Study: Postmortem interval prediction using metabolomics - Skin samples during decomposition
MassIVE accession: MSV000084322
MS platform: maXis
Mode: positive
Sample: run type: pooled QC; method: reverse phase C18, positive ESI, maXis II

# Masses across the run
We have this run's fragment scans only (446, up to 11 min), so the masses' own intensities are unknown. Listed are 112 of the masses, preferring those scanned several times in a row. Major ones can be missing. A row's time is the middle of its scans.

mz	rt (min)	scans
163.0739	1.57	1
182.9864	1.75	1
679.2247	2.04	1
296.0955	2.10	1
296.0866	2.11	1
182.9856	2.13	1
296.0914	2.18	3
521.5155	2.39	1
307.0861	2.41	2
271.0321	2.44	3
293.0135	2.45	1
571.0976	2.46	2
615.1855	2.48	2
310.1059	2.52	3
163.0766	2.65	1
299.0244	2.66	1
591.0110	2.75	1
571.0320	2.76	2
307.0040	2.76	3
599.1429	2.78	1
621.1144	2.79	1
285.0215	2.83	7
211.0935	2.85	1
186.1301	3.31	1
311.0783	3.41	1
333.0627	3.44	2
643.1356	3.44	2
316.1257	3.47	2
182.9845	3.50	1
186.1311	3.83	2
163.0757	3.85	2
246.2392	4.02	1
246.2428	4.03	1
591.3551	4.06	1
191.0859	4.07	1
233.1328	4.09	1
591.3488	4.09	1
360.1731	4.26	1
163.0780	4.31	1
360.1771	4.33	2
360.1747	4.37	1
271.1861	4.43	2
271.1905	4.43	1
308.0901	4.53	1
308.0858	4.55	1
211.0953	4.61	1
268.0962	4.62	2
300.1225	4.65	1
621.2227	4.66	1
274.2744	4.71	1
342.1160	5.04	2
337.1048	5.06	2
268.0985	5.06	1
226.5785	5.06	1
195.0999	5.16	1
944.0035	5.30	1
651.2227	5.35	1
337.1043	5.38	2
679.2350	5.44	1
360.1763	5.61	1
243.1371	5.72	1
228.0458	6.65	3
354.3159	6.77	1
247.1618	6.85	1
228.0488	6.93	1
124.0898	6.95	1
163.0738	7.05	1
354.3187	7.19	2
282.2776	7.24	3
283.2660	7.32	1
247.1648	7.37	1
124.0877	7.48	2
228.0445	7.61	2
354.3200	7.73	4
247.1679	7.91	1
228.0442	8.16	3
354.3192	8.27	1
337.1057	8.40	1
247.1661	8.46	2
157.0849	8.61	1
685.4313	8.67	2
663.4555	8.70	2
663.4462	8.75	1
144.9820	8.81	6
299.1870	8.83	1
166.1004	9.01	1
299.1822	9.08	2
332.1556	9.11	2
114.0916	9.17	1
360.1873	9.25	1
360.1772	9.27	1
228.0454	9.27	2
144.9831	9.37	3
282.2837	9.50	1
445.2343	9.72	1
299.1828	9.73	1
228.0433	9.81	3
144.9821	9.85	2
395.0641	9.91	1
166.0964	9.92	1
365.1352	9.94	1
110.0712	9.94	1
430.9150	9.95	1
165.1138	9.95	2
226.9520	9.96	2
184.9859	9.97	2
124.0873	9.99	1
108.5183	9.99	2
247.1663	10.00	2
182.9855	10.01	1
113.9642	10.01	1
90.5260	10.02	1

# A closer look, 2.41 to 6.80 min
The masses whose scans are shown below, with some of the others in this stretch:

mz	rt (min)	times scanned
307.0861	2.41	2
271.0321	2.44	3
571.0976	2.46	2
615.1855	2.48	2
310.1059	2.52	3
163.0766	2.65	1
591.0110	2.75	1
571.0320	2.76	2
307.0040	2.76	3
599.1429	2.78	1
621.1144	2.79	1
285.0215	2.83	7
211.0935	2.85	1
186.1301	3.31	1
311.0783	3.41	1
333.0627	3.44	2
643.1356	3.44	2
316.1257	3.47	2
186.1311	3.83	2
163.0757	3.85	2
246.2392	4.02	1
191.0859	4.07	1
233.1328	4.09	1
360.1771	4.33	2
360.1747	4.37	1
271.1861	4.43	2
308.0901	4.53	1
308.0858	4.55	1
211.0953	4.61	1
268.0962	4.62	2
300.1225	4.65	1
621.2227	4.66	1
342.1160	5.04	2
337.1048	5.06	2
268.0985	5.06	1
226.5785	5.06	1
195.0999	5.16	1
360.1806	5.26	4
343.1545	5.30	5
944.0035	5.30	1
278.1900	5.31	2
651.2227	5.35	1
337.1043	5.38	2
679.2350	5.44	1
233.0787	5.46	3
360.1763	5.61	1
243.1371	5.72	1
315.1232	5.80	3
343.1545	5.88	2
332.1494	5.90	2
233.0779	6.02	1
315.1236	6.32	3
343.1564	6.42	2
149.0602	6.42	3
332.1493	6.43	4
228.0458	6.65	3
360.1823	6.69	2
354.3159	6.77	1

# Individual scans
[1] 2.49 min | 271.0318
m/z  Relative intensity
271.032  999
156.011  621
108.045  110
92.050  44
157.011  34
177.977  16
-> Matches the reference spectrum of sulfamethizole. Formula C9H10N4O2S2, ion [M+H]+, structure Cc1nnc(NS(=O)(=O)c2ccc(N)cc2)s1. Compound class: Benzenoids > Benzene and substituted derivatives.
Fragment ions: 271.032 C9H11N4O2S2+ precursor; 156.011 C6H6NO2S+ (piece *S(=O)(=O)c1ccc(N)cc1); 108.045 C6H6NO+; 92.050 C6H6N+ (piece *c1ccc(N)cc1)

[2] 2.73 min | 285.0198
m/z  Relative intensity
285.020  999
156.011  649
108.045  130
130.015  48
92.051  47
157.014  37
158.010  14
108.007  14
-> Best structure, with high confidence: Sulfachloropyridazine, Nc1ccc(S(=O)(=O)Nc2ccc(Cl)nn2)cc1 (C10H9ClN4O2S, [M+H]+). Likely class: Benzene and substituted derivatives.
Fragment ions: 285.020 C10H10ClN4O2S+ precursor; 156.011 C6H6NO2S+ (piece *S(=O)(=O)c1ccc(N)cc1); 130.015 C4H5ClN3+ (piece *Nc1ccc(Cl)nn1); 108.045 C6H6NO+; 92.051 C6H6N+ (piece *c1ccc(N)cc1)
Chance of each structure for C10H9ClN4O2S [M+H]+: Sulfachloropyridazine, Nc1ccc(S(=O)(=O)Nc2ccc(Cl)nn2)cc1 90%; Sulfaclozine, Nc1ccc(S(=O)(=O)Nc2cncc(Cl)n2)cc1 4%; other 6%

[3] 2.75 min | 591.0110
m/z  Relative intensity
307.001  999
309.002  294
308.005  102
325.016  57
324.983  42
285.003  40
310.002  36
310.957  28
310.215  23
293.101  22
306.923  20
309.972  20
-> Composition C20H18Cl2N8NaO4S2+; not identified further. Likely class: Benzene and substituted derivatives.

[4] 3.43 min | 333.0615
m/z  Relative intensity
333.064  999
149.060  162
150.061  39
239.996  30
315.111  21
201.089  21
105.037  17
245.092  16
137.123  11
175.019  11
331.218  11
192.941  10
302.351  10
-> Likely Sulfadimethoxine, COc1cc(NS(=O)(=O)c2ccc(N)cc2)nc(OC)n1 or a close isomer (C12H14N4O4S, [M+Na]+). Likely class: Benzene and substituted derivatives. Another ion of the same compound would help confirm this.
Fragment ions: 333.064 C12H14N4NaO4S+ precursor; 245.092 C11H14N2NaO3+; 149.060 C9H9O2+; 105.037 C4H9OS+

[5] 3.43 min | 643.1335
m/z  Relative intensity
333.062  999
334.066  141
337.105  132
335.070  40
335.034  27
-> Elutes with scan 4, and the two masses fit one molecule, C12H14N4O4S, as [M+Na]+ there and [2M+Na]+ here. So this ion is probably C24H28N8NaO8S2+.

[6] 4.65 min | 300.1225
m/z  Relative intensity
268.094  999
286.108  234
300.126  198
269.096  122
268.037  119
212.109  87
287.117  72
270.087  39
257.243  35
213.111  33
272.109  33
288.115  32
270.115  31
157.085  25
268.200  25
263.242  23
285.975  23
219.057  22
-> C17H18NO4+; most likely C17H17NO4 as [M+H]+. No structure assigned.
Fragment ions: 300.126 C17H18NO4+ precursor; 286.108 C16H16NO4+; 268.094 C16H14NO3+; 212.109 C14H14NO+
Chance of each structure for C17H17NO4 [M+H]+: COC(=O)c1cc2cc3c4c(c2oc1=O)CCCN4CCC3 (in silico) 20%; other 80%

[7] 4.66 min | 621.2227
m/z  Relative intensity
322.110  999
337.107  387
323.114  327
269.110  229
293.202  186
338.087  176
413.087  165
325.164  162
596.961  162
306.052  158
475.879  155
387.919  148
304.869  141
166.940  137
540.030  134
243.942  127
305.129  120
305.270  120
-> Comes out with scan 6, and the two masses fit one molecule, C17H17NO4, as [M+H]+ there and [2M+Na]+ here. That would make the ion C34H34N2NaO8+.
Fragment ions: 322.110 C19H16NO4+

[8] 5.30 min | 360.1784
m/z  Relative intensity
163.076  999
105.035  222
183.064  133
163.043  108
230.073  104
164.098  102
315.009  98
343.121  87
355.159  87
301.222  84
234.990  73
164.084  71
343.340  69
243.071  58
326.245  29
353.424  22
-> Ion formula probably C20H26NO5+.
Fragment ions: 183.064 C9H11O4+; 163.076 C10H11O2+; 105.035 C7H5O+
Chance of each structure for C20H22O5 [M+NH4]+: Di(propylene glycol) dibenzoate, CC(COCC(C)OC(=O)c1ccccc1)OC(=O)c1ccccc1 10%; other 90%

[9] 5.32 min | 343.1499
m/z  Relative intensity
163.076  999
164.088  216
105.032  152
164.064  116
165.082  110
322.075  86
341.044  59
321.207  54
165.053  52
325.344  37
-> [M+H]+ of C20H22O5; a weak lead is Di(propylene glycol) dibenzoate, CC(COCC(C)OC(=O)c1ccccc1)OC(=O)c1ccccc1 or something close to it. A better scan would help confirm this.
Fragment ions: 163.076 C10H11O2+; 105.032 C7H5O+
Chance of each structure for C20H22O5 [M+H]+: Di(propylene glycol) dibenzoate, CC(COCC(C)OC(=O)c1ccccc1)OC(=O)c1ccccc1 42%; 2-(2-benzoyloxypropoxy)propyl benzoate, CC(COC(=O)c1ccccc1)OCC(C)OC(=O)c1ccccc1 6%; 3-(3-benzoyloxypropoxy)propyl benzoate, O=C(OCCCOCCCOC(=O)c1ccccc1)c1ccccc1 5%; other 47%

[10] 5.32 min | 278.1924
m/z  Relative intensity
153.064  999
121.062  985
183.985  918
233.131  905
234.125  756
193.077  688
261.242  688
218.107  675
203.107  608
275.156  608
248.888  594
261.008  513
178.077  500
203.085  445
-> Ion formula probably C20H24N+. A better scan would help confirm this.

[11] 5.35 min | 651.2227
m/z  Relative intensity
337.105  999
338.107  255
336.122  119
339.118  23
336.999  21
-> Ion formula probably C36H36NaO10+. A better scan would help confirm this.

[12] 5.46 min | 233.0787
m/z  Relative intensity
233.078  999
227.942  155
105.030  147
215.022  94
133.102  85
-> Ion formula probably C11H14NaO4+. Another ion of the same compound would help confirm this.

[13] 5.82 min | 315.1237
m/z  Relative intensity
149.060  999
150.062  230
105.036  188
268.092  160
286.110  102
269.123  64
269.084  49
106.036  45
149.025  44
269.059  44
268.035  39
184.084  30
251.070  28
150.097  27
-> [M+H]+ of C18H18O5, probably Diethylene glycol dibenzoate, O=C(OCCOCCOC(=O)c1ccccc1)c1ccccc1.
Fragment ions: 149.060 C9H9O2+ (piece *CCOC(=O)c1ccccc1); 149.025 C8H5O3+
Chance of each structure for C18H18O5 [M+H]+: Diethylene glycol dibenzoate, O=C(OCCOCCOC(=O)c1ccccc1)c1ccccc1 86%; other 14%

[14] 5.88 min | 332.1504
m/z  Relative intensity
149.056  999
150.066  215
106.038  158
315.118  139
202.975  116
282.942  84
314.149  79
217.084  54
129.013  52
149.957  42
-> Composition C18H22NO5+; not identified further. A better scan would help confirm this. Much of the strong signal is not assigned to this ion.

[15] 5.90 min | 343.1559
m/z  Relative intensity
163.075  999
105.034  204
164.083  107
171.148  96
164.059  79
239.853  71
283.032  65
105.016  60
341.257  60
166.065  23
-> [M+H]+ of C20H22O5, probably Di(propylene glycol) dibenzoate, CC(COCC(C)OC(=O)c1ccccc1)OC(=O)c1ccccc1. A better scan would help confirm this.
Fragment ions: 163.075 C10H11O2+ (piece *CC(C)OC(=O)c1ccccc1); 105.034 C7H5O+ benzoyl
Chance of each structure for C20H22O5 [M+H]+: Di(propylene glycol) dibenzoate, CC(COCC(C)OC(=O)c1ccccc1)OC(=O)c1ccccc1 77%; 2-(2-benzoyloxypropoxy)propyl benzoate, CC(COC(=O)c1ccccc1)OCC(C)OC(=O)c1ccccc1 4%; other 19%

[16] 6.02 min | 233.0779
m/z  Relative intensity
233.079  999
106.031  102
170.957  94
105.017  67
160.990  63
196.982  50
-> Ion formula probably C11H14NaO4+. Another ion of the same compound would help confirm this.

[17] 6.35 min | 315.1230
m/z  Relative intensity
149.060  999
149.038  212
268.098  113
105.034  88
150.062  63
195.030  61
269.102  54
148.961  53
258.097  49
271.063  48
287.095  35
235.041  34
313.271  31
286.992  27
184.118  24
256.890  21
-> [M+H]+ of C18H18O5, probably Diethylene glycol dibenzoate, O=C(OCCOCCOC(=O)c1ccccc1)c1ccccc1. A better scan would help confirm this.
Fragment ions: 195.030 C9H7O5+; 149.060 C9H9O2+ (piece *CCOC(=O)c1ccccc1); 105.034 C7H5O+ benzoyl
Chance of each structure for C18H18O5 [M+H]+: Diethylene glycol dibenzoate, O=C(OCCOCCOC(=O)c1ccccc1)c1ccccc1 87%; other 13%

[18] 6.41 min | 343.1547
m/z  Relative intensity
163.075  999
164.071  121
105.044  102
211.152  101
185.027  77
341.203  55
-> Tentatively Di(propylene glycol) dibenzoate, CC(COCC(C)OC(=O)c1ccccc1)OC(=O)c1ccccc1 (C20H22O5, [M+H]+). A better scan would help confirm this.
Fragment ions: 163.075 C10H11O2+
Chance of each structure for C20H22O5 [M+H]+: Di(propylene glycol) dibenzoate, CC(COCC(C)OC(=O)c1ccccc1)OC(=O)c1ccccc1 56%; 2-(2-benzoyloxypropoxy)propyl benzoate, CC(COC(=O)c1ccccc1)OCC(C)OC(=O)c1ccccc1 6%; 3-(3-benzoyloxypropoxy)propyl benzoate, O=C(OCCCOCCCOC(=O)c1ccccc1)c1ccccc1 6%; other 32%

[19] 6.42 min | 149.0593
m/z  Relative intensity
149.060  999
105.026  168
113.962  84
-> Ion formula probably C9H9O2+. A better scan would help confirm this.

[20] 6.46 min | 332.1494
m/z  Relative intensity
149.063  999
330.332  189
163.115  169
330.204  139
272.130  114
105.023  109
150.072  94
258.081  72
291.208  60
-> Ion formula probably C18H22NO5+. A better scan would help confirm this. Much of the strong signal is not assigned to this ion.

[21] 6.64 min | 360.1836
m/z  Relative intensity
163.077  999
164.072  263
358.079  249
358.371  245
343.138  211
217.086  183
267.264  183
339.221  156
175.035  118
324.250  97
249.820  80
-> Ion formula probably C20H26NO5+. A better scan would help confirm this.
Fragment ions: 217.086 C13H13O3+; 164.072 C9H10NO2+; 163.077 C10H11O2+

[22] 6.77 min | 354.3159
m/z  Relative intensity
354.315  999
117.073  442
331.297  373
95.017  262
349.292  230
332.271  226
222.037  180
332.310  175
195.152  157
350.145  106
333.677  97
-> Ion formula probably C23H41NNa+. Another ion of the same compound would help confirm this. Much of the strong signal is not assigned to this ion.

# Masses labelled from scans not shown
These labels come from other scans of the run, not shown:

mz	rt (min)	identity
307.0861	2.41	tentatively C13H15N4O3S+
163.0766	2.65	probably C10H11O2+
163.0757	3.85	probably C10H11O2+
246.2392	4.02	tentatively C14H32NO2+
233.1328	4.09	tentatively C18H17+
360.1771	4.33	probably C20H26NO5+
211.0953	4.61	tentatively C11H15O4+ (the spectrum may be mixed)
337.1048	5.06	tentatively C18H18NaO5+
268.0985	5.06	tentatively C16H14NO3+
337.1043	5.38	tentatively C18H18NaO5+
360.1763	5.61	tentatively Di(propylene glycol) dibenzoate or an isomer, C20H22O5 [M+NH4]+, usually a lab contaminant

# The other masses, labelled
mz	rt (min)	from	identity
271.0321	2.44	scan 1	putatively sulfamethizole, C9H10N4O2S2 [M+H]+, often an added standard
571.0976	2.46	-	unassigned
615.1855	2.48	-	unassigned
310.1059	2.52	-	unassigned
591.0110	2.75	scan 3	C20H18Cl2N8NaO4S2+
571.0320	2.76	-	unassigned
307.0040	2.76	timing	probably [M+Na]+ of the molecule that gives 285.0215 (Sulfachloropyridazine), often an added standard
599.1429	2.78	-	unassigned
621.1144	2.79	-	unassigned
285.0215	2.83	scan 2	Sulfachloropyridazine, C10H9ClN4O2S [M+H]+, often an added standard
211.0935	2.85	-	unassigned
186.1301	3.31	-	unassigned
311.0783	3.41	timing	probably [M+H]+ of the molecule that gives 333.0627 (likely Sulfadimethoxine or an isomer), often an added standard
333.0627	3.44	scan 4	likely Sulfadimethoxine or an isomer, C12H14N4O4S [M+Na]+, often an added standard
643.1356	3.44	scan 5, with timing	probably [2M+Na]+ of the molecule that gives 333.0627 (likely Sulfadimethoxine or an isomer), often an added standard
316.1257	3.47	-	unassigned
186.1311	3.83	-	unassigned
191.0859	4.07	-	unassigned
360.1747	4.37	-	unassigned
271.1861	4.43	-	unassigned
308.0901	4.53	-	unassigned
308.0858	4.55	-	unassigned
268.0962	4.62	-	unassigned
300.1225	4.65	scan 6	probably C17H17NO4 [M+H]+
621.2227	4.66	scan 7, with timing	probably [2M+Na]+ of the molecule that gives 300.1225 (C17H17NO4)
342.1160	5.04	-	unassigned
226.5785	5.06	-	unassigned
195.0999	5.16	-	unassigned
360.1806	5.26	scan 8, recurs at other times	tentatively C20H26NO5+ (perhaps background, or a peak's tail)
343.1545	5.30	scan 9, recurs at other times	tentatively Di(propylene glycol) dibenzoate or an isomer, C20H22O5 [M+H]+, usually a lab contaminant (perhaps background, or a peak's tail)
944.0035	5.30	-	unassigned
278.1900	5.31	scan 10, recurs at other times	tentatively C20H24N+ (perhaps background, or a peak's tail)
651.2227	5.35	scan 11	tentatively C36H36NaO10+
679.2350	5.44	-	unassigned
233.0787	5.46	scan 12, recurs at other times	tentatively C11H14NaO4+ (perhaps background, or a peak's tail)
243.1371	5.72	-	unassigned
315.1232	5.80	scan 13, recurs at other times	likely Diethylene glycol dibenzoate, C18H18O5 [M+H]+, usually a lab contaminant (perhaps background, or a peak's tail)
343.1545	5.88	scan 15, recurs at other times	likely Di(propylene glycol) dibenzoate, C20H22O5 [M+H]+, usually a lab contaminant (perhaps background, or a peak's tail)
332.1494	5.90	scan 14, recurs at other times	probably C18H22NO5+ (the spectrum may be mixed) (perhaps background, or a peak's tail)
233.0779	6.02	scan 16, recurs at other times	tentatively C11H14NaO4+ (perhaps background, or a peak's tail)
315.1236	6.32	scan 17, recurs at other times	likely Diethylene glycol dibenzoate, C18H18O5 [M+H]+, usually a lab contaminant (perhaps background, or a peak's tail)
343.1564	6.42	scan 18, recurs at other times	tentatively Di(propylene glycol) dibenzoate, C20H22O5 [M+H]+, usually a lab contaminant (perhaps background, or a peak's tail)
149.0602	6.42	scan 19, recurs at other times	tentatively C9H9O2+ (perhaps background, or a peak's tail)
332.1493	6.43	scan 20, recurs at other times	tentatively C18H22NO5+ (the spectrum may be mixed) (perhaps background, or a peak's tail)
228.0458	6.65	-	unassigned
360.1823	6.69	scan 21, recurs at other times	tentatively C20H26NO5+ (perhaps background, or a peak's tail)
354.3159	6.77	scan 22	tentatively C23H41NNa+ (the spectrum may be mixed)

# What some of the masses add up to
- At 2.83 min, 2 masses probably come from one molecule, Sulfachloropyridazine (C10H9ClN4O2S), often an added standard: 285.0215 [M+H]+ and 307.0040 [M+Na]+.
- At 3.44 min, 3 masses probably come from one molecule, likely Sulfadimethoxine or an isomer (C12H14N4O4S), often an added standard: 333.0627 [M+Na]+, 311.0783 [M+H]+ and 643.1356 [2M+Na]+.
- At 4.65 min, 2 masses probably come from one molecule, C17H17NO4: 300.1225 [M+H]+ and 621.2227 [2M+Na]+.